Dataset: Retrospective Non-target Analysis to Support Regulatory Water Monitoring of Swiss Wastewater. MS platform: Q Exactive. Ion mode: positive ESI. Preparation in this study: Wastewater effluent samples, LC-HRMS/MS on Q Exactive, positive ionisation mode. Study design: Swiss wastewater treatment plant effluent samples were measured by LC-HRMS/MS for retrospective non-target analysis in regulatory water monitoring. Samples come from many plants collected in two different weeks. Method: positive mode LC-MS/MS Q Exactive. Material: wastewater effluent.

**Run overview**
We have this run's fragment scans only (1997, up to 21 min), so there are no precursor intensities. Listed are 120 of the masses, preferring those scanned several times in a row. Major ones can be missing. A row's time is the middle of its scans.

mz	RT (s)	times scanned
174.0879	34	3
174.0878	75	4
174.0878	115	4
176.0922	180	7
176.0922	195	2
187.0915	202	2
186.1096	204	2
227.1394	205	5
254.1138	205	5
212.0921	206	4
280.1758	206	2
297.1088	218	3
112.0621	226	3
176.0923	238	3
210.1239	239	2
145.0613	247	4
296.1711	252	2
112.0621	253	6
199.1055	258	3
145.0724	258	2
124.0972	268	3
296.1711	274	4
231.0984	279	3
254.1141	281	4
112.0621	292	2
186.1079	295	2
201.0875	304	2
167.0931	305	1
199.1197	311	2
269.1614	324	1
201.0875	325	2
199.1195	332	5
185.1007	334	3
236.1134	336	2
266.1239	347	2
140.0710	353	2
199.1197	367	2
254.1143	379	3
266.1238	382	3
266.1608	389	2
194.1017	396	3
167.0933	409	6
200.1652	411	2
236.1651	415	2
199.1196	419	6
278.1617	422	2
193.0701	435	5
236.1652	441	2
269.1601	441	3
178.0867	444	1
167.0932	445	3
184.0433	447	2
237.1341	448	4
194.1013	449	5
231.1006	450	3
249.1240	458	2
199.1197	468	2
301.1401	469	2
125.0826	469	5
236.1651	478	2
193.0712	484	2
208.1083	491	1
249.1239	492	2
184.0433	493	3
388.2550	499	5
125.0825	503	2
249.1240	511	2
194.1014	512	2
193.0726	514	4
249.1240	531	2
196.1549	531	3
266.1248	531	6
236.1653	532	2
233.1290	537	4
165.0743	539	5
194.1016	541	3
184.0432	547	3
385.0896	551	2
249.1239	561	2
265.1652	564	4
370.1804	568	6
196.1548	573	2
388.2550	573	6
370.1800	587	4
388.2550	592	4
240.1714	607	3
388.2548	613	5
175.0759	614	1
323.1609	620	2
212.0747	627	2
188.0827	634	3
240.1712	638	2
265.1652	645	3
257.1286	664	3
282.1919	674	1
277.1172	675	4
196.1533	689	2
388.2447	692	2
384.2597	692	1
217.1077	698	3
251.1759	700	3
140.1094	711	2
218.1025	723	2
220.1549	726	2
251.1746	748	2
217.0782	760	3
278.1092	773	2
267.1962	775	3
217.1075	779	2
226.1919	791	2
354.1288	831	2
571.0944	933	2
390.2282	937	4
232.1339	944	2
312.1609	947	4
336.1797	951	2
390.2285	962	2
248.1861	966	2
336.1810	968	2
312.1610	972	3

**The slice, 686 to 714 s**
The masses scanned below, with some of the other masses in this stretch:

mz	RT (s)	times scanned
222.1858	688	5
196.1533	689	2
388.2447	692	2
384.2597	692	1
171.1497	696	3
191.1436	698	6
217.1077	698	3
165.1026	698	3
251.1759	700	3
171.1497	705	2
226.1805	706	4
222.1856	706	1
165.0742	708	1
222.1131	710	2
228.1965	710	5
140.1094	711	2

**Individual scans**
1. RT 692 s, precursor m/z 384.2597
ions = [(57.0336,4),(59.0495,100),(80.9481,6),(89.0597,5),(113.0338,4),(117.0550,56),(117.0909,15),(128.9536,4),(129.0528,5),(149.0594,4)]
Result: Likely formula C17H34O8 ([M+NH4]+, ion C17H38NO8+). (p = 0.96).
Peaks: 149.0594: C9H9O2+; 117.0909: C6H13O2+; 117.0550: C5H9O3+; 89.0597: C4H9O2+; 59.0495: C3H7O+; 57.0336: C3H5O+

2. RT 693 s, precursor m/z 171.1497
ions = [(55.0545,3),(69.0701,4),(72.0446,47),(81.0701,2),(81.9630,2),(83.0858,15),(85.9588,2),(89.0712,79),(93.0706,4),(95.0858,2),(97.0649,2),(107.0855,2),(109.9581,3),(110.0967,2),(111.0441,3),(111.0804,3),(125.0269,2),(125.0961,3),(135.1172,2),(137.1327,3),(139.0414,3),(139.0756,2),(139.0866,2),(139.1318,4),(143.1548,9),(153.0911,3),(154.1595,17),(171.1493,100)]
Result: Tentatively 3-Cyclohexyl-1,1-dimethylurea, CN(C)C(=O)NC1CCCCC1 (C9H18N2O, [M+H]+). (p = 0.63).
Peaks: 171.1493: C9H19N2O+ precursor; 143.1548: C8H19N2+; 111.0804: C7H11O+; 93.0706: C7H9+; 89.0712: C3H9N2O+; 83.0858: C6H11+; 72.0446: C3H6NO+; 69.0701: C5H9+
Structure candidates for C9H18N2O [M+H]+, most likely first: 0.63 3-Cyclohexyl-1,1-dimethylurea, CN(C)C(=O)NC1CCCCC1; 0.37 none of these

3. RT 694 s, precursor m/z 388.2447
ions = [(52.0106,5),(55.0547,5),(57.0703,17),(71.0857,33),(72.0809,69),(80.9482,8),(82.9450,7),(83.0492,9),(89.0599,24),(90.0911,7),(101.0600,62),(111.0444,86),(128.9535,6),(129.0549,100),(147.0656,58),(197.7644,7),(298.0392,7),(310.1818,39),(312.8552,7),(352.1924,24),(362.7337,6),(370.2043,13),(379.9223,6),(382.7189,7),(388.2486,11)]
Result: Low-mass fragments fit 147.0656 C6H11O4+, 129.0549 C6H9O3+, 111.0444 C6H7O2+, 101.0600 C5H9O2+, 89.0599 C4H9O2+, 83.0492 C5H7O+, 72.0809 C4H10N+, 71.0857 C5H11+, 57.0703 C4H9+. Tentative formulas, best first: C18H34N3O6+ 0.11.

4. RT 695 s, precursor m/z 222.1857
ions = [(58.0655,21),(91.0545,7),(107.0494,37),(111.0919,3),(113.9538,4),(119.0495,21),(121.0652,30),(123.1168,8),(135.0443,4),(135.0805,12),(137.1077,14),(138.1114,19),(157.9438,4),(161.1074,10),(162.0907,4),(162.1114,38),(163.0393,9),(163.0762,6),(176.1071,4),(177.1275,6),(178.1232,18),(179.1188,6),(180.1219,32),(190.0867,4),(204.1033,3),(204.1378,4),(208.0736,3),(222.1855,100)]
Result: Ion formula C14H24NO+; adduct and structure open. (p = 0.98). Likely class: Benzene and substituted derivatives. A better scan would help confirm this.
Peaks: 222.1855: C14H24NO+ precursor; 178.1232: C11H16NO+; 177.1275: C12H17O+; 135.0805: C9H11O+; 123.1168: C9H15+; 121.0652: C8H9O+; 119.0495: C8H7O+; 107.0494: C7H7O+; 91.0545: C7H7+; 58.0655: C3H8N+

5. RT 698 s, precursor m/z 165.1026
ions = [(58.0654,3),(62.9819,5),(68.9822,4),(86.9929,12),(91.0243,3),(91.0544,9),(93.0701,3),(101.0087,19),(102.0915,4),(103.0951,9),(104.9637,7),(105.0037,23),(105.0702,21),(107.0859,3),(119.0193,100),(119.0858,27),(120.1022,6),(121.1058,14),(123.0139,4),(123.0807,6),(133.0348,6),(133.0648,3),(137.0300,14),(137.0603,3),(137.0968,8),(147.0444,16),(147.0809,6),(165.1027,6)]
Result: Ion formula C9H13N2O+; adduct and structure open. A better scan would help confirm this.

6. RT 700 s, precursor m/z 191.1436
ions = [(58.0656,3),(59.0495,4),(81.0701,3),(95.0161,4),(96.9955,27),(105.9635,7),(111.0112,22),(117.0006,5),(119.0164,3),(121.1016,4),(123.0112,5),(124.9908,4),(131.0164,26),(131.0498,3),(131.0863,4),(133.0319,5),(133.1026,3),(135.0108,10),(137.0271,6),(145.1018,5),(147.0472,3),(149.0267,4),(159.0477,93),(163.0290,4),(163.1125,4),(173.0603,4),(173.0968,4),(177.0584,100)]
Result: Tentative composition C13H19O+. Some main peaks are unassigned, so the spectrum may be mixed.

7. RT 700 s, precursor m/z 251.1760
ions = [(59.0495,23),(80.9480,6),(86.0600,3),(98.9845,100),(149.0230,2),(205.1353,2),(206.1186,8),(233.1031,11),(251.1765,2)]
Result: Ion formula C14H23N2O2+; adduct and structure open. A better scan would help confirm this. Some main peaks are unassigned, so the spectrum may be mixed.

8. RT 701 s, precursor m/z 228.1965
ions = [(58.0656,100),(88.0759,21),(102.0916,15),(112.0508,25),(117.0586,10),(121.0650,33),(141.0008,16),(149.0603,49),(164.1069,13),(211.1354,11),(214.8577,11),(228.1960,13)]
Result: Tentative composition C13H26NO2+. (p = 0.59).
Peaks: 228.1960: C13H26NO2+ precursor; 121.0650: C8H9O+; 102.0916: C5H12NO+; 88.0759: C4H10NO+; 58.0656: C3H8N+

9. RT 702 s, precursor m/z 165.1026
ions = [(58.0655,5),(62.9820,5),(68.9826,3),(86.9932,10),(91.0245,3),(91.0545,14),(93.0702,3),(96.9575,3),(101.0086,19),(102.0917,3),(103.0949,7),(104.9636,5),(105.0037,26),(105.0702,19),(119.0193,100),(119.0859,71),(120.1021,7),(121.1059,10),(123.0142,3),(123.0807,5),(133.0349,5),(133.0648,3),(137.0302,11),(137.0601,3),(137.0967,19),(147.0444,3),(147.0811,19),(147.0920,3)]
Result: Ion formula C9H13N2O+; adduct and structure open. A better scan would help confirm this.

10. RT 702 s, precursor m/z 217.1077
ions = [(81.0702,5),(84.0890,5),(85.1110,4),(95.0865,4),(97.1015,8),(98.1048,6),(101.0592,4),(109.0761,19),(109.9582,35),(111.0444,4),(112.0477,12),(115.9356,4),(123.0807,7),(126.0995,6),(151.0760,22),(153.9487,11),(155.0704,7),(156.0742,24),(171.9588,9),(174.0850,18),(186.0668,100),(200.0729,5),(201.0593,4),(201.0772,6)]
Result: Tentative composition C10H17O5+. The call may need more than this one scan. Some main peaks are unassigned, so the spectrum may be mixed.

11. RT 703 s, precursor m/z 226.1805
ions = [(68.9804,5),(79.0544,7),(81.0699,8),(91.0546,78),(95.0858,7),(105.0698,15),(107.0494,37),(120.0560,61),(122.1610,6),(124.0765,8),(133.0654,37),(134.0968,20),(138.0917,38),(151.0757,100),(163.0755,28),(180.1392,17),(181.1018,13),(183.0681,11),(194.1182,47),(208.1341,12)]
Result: Tentative composition C13H24NO2+. The call may need more than this one scan.

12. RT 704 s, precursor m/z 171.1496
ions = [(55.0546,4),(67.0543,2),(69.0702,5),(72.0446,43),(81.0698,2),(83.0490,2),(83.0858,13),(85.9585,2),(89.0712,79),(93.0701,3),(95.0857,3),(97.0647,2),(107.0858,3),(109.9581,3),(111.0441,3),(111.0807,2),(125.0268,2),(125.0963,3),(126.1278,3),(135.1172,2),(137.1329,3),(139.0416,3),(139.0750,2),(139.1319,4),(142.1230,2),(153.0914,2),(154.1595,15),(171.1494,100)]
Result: Tentatively 3-Cyclohexyl-1,1-dimethylurea, CN(C)C(=O)NC1CCCCC1 (C9H18N2O, [M+H]+). (p = 0.63).
Peaks: 171.1494: C9H19N2O+ precursor; 95.0857: C7H11+; 93.0701: C7H9+; 89.0712: C3H9N2O+; 83.0858: C6H11+; 72.0446: C3H6NO+; 69.0702: C5H9+; 55.0546: C4H7+
Structure candidates for C9H18N2O [M+H]+, most likely first: 0.63 3-Cyclohexyl-1,1-dimethylurea, CN(C)C(=O)NC1CCCCC1; 0.37 none of these

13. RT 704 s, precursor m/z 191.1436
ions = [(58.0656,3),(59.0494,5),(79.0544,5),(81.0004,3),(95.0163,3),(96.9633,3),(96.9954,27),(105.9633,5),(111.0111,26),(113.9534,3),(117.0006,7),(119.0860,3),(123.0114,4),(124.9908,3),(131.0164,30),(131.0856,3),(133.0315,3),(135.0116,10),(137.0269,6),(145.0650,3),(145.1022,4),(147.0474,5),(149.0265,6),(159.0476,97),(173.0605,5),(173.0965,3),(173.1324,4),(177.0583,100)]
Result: Tentative composition C13H19O+. Some main peaks are unassigned, so the spectrum may be mixed.

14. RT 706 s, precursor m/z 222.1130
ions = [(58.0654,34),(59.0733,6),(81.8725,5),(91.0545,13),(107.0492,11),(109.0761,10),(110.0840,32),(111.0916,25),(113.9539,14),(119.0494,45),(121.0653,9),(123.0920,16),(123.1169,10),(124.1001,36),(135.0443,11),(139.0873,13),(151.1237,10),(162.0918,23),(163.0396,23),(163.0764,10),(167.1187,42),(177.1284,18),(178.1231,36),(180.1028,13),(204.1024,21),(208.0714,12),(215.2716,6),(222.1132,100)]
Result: Likely formula C12H15NO3 ([M+H]+, ion C12H16NO3+). A better scan would help confirm this. (p = 0.83).
Peaks: 222.1132: C12H16NO3+ precursor; 204.1024: C12H14NO2+; 180.1028: C10H14NO2+; 178.1231: C11H16NO+; 163.0764: C10H11O2+; 163.0396: C9H7O3+; 162.0918: C10H12NO+; 135.0443: C8H7O2+; 123.1169: C9H15+; 121.0653: C8H9O+; 119.0494: C8H7O+; 107.0492: C7H7O+; 91.0545: C7H7+; 58.0654: C3H8N+

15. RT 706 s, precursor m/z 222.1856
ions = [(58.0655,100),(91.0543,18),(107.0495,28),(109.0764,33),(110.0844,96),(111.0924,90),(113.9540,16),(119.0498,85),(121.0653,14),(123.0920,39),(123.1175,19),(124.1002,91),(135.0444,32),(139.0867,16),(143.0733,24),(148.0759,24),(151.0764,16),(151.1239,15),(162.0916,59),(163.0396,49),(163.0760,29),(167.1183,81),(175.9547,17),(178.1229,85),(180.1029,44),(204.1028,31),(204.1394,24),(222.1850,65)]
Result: Likely formula C14H23NO ([M+H]+, ion C14H24NO+).

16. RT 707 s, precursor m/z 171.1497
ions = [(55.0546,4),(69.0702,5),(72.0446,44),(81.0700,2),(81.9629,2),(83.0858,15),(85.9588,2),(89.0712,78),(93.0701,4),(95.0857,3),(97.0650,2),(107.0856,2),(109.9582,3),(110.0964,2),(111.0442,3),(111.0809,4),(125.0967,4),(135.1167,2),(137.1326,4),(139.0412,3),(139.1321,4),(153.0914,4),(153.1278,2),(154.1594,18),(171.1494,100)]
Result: Tentatively 3-Cyclohexyl-1,1-dimethylurea, CN(C)C(=O)NC1CCCCC1 (C9H18N2O, [M+H]+). (p = 0.63).
Peaks: 171.1494: C9H19N2O+ precursor; 125.0967: C8H13O+; 111.0809: C7H11O+; 93.0701: C7H9+; 89.0712: C3H9N2O+; 83.0858: C6H11+; 72.0446: C3H6NO+; 69.0702: C5H9+; 55.0546: C4H7+
Structure candidates for C9H18N2O [M+H]+, most likely first: 0.63 3-Cyclohexyl-1,1-dimethylurea, CN(C)C(=O)NC1CCCCC1; 0.37 none of these

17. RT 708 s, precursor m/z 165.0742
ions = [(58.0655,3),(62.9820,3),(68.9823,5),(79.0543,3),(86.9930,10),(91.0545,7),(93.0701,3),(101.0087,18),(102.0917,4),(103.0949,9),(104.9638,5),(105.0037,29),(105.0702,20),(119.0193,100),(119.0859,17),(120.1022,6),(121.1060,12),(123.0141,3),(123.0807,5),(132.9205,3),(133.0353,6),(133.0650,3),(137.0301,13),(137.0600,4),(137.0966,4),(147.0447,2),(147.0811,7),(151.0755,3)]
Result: Low-mass fragments fit 119.0859 C9H11+, 105.0702 C8H9+, 91.0545 C7H7+.

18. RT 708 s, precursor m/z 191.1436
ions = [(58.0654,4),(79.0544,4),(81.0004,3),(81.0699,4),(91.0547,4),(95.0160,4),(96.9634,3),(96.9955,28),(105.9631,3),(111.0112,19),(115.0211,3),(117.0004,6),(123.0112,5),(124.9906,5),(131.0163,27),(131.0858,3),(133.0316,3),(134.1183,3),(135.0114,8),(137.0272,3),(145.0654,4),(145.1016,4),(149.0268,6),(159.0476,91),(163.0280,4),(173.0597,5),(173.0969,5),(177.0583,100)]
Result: Tentative composition C13H19O+. Some main peaks are unassigned, so the spectrum may be mixed.

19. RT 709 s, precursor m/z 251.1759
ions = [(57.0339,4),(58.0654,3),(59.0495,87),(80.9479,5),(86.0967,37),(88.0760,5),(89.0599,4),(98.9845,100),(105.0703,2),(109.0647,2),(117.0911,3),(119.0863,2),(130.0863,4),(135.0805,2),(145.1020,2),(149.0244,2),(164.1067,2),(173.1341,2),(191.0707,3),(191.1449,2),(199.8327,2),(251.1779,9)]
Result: Tentative composition C14H23N2O2+. (p = 0.62).
Peaks: 251.1779: C14H23N2O2+ precursor; 130.0863: C6H12NO2+; 88.0760: C4H10NO+; 86.0967: C5H12N+; 59.0495: C3H7O+

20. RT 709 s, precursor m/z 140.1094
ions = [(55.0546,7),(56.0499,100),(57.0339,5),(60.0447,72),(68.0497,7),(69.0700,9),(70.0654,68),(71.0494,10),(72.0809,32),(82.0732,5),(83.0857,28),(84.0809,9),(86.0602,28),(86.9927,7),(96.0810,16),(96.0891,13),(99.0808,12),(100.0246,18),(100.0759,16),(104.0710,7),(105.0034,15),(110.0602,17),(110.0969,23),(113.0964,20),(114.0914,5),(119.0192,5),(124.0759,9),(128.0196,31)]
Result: Low-mass fragments fit 110.0969 C7H12N+, 57.0339 C3H5O+.

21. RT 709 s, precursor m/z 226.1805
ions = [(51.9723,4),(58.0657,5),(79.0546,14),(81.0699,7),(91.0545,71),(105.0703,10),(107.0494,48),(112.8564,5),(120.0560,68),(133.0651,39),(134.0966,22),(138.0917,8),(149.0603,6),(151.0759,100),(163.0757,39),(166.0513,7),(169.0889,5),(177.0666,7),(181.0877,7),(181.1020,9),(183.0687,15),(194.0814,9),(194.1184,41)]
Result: Tentative composition C13H24NO2+. The call may need more than this one scan.

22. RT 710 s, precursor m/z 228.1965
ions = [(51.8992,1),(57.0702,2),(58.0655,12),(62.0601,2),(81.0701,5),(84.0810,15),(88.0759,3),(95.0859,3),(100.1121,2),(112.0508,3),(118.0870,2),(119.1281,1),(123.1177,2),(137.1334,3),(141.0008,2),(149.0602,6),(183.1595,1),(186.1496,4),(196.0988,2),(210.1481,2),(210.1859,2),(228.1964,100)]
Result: Likely formula C13H25NO2 ([M+H]+, ion C13H26NO2+). (p = 0.75).
Peaks: 228.1964: C13H26NO2+ precursor; 210.1859: C13H24NO+; 186.1496: C10H20NO2+; 137.1334: C10H17+; 123.1177: C9H15+; 118.0870: C5H12NO2+; 100.1121: C6H14N+; 95.0859: C7H11+; 88.0759: C4H10NO+; 84.0810: C5H10N+; 81.0701: C6H9+; 62.0601: C2H8NO+; 58.0655: C3H8N+; 57.0702: C4H9+

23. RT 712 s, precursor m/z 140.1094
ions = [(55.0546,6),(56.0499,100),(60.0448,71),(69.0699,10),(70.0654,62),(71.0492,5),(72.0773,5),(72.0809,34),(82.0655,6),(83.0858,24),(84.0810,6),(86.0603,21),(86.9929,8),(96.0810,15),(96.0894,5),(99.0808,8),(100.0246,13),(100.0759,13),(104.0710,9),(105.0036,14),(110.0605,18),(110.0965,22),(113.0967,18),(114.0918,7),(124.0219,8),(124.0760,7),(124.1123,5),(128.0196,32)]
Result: Low-mass fragments fit 114.0918 C6H12NO+, 113.0967 C7H13O+, 110.0605 C6H8NO+, 60.0448 C2H6NO+, 56.0499 C3H6N+.

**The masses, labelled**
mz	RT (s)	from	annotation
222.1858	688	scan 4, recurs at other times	probably C14H24NO+ (perhaps background, or a peak's tail)
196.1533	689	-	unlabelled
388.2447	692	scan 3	unlabelled
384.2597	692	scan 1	probably C17H34O8 [M+NH4]+
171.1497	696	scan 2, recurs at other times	tentatively 3-Cyclohexyl-1,1-dimethylurea, C9H18N2O [M+H]+ (perhaps background, or a peak's tail)
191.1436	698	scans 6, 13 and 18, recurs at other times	tentatively C13H19O+ (the spectrum may be mixed) (perhaps background, or a peak's tail)
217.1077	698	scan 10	tentatively C10H17O5+ (the spectrum may be mixed)
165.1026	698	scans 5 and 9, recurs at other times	probably C9H13N2O+ (perhaps background, or a peak's tail)
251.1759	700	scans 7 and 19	probably C14H23N2O2+ (the spectrum may be mixed)
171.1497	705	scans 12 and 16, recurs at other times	tentatively 3-Cyclohexyl-1,1-dimethylurea, C9H18N2O [M+H]+ (perhaps background, or a peak's tail)
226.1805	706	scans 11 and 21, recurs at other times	tentatively C13H24NO2+ (perhaps background, or a peak's tail)
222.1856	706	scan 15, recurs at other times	probably C14H23NO [M+H]+ (perhaps background, or a peak's tail)
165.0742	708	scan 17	unlabelled
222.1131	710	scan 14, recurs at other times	probably C12H15NO3 [M+H]+ (perhaps background, or a peak's tail)
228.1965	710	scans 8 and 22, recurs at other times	probably C13H25NO2 [M+H]+ (perhaps background, or a peak's tail)
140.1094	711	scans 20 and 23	unlabelled